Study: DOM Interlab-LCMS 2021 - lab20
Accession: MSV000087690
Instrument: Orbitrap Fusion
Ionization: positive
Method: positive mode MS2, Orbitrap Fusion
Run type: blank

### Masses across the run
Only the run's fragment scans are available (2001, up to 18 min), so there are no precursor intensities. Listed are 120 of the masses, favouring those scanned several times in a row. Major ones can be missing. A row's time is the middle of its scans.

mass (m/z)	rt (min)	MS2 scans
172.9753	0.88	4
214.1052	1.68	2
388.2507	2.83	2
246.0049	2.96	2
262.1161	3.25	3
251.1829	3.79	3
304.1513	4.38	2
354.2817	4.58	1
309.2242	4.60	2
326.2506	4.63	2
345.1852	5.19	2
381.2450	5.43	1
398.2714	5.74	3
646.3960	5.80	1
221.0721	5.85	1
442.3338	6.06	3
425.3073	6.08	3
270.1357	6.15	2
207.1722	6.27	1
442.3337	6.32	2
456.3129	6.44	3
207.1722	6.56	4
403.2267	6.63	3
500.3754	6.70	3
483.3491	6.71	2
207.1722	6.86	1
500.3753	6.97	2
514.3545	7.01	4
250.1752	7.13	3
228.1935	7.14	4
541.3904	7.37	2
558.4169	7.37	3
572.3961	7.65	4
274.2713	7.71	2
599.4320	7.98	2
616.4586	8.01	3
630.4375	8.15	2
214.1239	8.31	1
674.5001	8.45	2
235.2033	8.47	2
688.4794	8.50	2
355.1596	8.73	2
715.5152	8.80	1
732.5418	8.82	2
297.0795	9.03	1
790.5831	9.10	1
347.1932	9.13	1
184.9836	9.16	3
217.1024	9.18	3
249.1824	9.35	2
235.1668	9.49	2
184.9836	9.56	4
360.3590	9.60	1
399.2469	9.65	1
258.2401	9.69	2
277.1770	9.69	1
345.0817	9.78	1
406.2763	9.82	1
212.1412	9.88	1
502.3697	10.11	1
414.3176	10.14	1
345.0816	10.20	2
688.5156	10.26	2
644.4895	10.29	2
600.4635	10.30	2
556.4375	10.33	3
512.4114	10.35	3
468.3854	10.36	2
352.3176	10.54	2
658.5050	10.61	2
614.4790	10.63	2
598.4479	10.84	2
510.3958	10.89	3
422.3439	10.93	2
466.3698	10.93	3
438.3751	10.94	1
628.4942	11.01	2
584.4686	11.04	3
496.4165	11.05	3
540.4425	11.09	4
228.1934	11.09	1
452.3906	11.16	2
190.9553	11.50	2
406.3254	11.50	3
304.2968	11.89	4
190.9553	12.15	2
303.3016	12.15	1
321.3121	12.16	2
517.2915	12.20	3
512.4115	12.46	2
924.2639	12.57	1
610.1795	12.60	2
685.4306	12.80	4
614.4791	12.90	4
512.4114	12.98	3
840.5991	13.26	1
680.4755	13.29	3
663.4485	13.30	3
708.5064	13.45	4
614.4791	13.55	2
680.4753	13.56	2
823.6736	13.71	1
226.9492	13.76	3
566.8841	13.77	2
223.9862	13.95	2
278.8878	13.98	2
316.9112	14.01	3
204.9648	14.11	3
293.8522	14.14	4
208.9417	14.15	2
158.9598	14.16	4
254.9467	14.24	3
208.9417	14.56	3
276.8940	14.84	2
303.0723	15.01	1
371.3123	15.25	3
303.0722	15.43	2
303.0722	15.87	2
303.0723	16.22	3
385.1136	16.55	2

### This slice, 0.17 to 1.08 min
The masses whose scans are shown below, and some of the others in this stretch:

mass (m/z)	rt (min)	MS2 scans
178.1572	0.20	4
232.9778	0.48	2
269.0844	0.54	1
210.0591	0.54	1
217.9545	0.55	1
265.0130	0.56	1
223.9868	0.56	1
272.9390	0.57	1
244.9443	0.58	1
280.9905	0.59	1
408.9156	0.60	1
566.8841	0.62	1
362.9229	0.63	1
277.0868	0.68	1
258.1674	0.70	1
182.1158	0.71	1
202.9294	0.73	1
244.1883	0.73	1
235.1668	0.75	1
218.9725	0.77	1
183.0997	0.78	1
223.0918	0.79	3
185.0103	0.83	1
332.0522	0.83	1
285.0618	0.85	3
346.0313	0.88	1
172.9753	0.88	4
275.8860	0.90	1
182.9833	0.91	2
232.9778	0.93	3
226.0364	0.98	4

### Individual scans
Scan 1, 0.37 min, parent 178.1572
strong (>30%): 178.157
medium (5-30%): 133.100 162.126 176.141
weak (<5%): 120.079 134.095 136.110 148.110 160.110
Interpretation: Likely formula C12H19N ([M+H]+, ion C12H20N+). (p = 0.98). Class: Benzene and substituted derivatives.
Chance of each structure for C12H19N [M+H]+: 0.31 2,6-Diisopropylaniline, CC(C)c1cccc(C(C)C)c1N; 0.69 other
Annotated peaks: 120.079 C8H10N+ (loss of C4H10); 133.100 C10H13+ (loss of C2H7N); 134.095 C9H12N+ (loss of C3H8); 136.110 C9H14N+ (loss of C3H6); 148.110 C10H14N+ (loss of C2H6); 162.126 C11H16N+ (loss of CH4); 178.157 precursor

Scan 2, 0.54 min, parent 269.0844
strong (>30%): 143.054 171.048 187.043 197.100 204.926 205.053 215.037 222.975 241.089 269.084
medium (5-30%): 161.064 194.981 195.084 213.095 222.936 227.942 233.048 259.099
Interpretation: Neutral losses: CO to 241.089, C2H2O3 to 195.084. No confident formula. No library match.

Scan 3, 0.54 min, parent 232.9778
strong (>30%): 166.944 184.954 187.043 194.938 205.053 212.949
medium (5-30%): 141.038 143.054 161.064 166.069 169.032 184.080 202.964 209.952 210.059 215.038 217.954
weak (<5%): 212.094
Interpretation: Reads as inorganic or metal-containing ion. A better scan would help confirm this. (p = 0.78)

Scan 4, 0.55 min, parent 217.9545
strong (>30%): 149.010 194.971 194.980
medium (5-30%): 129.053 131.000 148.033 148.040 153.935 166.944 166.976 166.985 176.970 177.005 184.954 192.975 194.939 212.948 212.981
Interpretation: Reads as inorganic or metal-containing ion. A better scan would help confirm this. (p = 0.78)

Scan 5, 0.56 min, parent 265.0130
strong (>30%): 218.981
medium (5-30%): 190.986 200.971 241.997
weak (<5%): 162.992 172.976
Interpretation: Reads as metal adduct ion. (p = 0.66)

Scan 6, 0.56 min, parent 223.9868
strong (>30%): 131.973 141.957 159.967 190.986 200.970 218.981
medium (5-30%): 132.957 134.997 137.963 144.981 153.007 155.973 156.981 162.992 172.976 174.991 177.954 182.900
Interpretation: Reads as inorganic or metal-containing ion. (p = 0.80)

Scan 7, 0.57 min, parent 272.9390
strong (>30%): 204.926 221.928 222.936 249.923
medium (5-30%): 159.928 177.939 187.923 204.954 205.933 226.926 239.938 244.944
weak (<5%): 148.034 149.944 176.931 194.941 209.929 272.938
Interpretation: Reads as inorganic or metal-containing ion. (p = 0.80)

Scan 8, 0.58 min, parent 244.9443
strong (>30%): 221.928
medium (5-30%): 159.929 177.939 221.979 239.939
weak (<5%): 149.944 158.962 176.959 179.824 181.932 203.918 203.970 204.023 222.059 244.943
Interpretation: Reads as inorganic or metal-containing ion. (p = 0.80)

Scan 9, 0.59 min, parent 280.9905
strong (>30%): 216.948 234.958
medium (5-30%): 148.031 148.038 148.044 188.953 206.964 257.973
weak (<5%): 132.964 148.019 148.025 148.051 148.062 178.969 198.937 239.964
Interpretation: Reads as inorganic or metal-containing ion. (p = 0.80)

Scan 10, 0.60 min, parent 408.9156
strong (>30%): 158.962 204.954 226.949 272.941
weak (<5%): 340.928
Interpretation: Reads as inorganic or metal-containing ion. (p = 0.80)

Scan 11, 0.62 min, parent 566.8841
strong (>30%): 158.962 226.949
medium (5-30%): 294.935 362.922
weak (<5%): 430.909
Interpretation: Reads as salt cluster ion. (p = 0.80)

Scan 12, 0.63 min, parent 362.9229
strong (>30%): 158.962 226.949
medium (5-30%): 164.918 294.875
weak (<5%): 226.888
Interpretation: Reads as salt cluster ion. (p = 0.65)

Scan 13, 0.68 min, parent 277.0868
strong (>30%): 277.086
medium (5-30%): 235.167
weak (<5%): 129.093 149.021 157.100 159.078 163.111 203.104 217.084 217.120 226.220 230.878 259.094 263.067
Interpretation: Best ion formula, uncertain: C9H18NaO8+. This ion alone may not settle the call.

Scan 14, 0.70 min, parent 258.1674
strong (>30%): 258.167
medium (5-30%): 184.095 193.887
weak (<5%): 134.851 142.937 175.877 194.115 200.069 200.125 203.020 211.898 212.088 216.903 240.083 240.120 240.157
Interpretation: Best ion formula, uncertain: C13H24NO4+.

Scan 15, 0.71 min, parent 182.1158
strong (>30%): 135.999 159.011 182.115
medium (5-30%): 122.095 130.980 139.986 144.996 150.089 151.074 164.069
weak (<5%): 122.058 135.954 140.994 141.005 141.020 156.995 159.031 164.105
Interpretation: Likely formula C10H15NO2 ([M+H]+, ion C10H16NO2+).

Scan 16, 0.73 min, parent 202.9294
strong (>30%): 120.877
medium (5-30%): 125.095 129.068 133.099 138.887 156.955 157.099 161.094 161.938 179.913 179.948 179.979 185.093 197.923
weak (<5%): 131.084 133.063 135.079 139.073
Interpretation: Reads as inorganic or metal-containing ion. (p = 0.80)

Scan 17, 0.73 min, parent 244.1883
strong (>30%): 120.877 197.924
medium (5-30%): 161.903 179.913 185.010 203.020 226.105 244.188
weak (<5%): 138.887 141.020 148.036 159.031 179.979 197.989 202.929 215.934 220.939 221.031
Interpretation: Best ion formula, uncertain: C13H26NO3+. Much of the strong signal is not assigned to this ion.

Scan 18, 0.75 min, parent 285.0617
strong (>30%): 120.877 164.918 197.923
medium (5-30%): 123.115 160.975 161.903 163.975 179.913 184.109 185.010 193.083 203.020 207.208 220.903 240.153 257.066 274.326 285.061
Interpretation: Neutral losses: CO to 257.066. No confident formula. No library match.

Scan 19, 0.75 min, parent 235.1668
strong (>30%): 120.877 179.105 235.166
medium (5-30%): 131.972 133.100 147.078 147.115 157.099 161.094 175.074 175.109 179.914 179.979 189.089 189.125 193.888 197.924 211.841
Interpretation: Likely formula C15H22O2 ([M+H]+, ion C15H23O2+).

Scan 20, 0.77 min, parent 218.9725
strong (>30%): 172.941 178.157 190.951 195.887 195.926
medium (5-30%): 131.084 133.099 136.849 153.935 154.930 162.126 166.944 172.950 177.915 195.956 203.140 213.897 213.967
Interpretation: Reads as inorganic or metal-containing ion. (p = 0.65)

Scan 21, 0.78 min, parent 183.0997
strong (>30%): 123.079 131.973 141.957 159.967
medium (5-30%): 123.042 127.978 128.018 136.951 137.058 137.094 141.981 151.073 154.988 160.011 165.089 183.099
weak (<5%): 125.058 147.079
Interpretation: Likely formula C10H14O3 ([M+H]+, ion C10H15O3+). Much of the strong signal is not assigned to this ion.

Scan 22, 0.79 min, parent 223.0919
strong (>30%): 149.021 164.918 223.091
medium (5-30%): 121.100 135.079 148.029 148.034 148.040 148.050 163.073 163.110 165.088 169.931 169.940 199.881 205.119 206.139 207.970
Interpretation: Ion formula C10H16NaO4+; adduct and structure open. This ion alone may not settle the call.

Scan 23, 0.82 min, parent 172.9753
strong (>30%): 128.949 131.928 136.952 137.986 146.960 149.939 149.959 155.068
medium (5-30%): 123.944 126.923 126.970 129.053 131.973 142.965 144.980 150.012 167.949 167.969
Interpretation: Reads as inorganic or metal-containing ion. (p = 0.80)

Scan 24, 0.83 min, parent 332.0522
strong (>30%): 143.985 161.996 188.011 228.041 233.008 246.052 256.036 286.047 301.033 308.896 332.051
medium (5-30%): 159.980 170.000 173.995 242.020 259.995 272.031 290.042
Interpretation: Likely iron adduct ion: FeC12H20O7+. (p = 0.80)

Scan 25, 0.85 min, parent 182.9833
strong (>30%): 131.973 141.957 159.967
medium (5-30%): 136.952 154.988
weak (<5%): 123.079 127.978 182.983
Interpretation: Reads as inorganic or metal-containing ion. (p = 0.80)

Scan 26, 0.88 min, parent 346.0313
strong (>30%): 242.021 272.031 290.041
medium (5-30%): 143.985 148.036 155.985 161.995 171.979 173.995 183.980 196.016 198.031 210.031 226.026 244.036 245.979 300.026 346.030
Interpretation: Likely iron adduct ion: FeC12H18O8+. (p = 0.87)

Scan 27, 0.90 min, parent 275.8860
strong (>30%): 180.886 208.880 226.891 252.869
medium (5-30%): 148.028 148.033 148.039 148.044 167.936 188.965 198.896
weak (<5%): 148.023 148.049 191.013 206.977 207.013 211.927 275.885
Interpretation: Reads as inorganic or metal-containing ion. (p = 0.80)

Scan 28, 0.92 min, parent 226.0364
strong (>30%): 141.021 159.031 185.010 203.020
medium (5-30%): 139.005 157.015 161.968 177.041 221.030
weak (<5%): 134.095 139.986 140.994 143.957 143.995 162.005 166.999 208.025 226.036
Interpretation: Likely calcium adduct ion: CaC8H12NO4+. (p = 0.88)

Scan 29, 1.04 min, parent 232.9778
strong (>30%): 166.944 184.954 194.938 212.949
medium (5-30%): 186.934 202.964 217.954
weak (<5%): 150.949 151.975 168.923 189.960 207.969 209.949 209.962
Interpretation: Reads as inorganic or metal-containing ion. (p = 0.80)

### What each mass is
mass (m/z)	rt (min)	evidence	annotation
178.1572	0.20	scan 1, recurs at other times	probably C12H19N [M+H]+ (perhaps background, or a peak's tail)
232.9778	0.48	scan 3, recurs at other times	probably an inorganic or metal-containing ion (perhaps background, or a peak's tail)
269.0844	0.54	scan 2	unknown
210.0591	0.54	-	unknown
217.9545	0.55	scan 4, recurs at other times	probably an inorganic or metal-containing ion (perhaps background, or a peak's tail)
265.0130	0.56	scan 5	probably a metal adduct ion
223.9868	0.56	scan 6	probably an inorganic or metal-containing ion
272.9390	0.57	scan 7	probably an inorganic or metal-containing ion
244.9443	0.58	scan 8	probably an inorganic or metal-containing ion
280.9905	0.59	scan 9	probably an inorganic or metal-containing ion
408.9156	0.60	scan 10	probably an inorganic or metal-containing ion
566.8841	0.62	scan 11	probably a salt cluster ion
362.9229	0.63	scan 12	probably a salt cluster ion
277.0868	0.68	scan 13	tentatively C9H18NaO8+
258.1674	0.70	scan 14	tentatively C13H24NO4+
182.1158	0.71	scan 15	probably C10H15NO2 [M+H]+
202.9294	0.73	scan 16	probably an inorganic or metal-containing ion
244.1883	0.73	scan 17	tentatively C13H26NO3+ (the spectrum may be mixed)
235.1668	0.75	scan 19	probably C15H22O2 [M+H]+
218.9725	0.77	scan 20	probably an inorganic or metal-containing ion
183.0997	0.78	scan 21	probably C10H14O3 [M+H]+ (the spectrum may be mixed)
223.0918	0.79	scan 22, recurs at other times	probably C10H16NaO4+ (perhaps background, or a peak's tail)
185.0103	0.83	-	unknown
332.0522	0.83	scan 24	probably an iron adduct ion
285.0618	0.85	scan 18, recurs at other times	unknown (perhaps background, or a peak's tail)
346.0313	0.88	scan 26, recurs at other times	probably an iron adduct ion (perhaps background, or a peak's tail)
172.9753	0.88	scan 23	probably an inorganic or metal-containing ion
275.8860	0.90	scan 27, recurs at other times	probably an inorganic or metal-containing ion (perhaps background, or a peak's tail)
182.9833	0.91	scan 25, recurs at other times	probably an inorganic or metal-containing ion (perhaps background, or a peak's tail)
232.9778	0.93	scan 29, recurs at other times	probably an inorganic or metal-containing ion (perhaps background, or a peak's tail)
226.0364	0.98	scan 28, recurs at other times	probably a calcium adduct ion (perhaps background, or a peak's tail)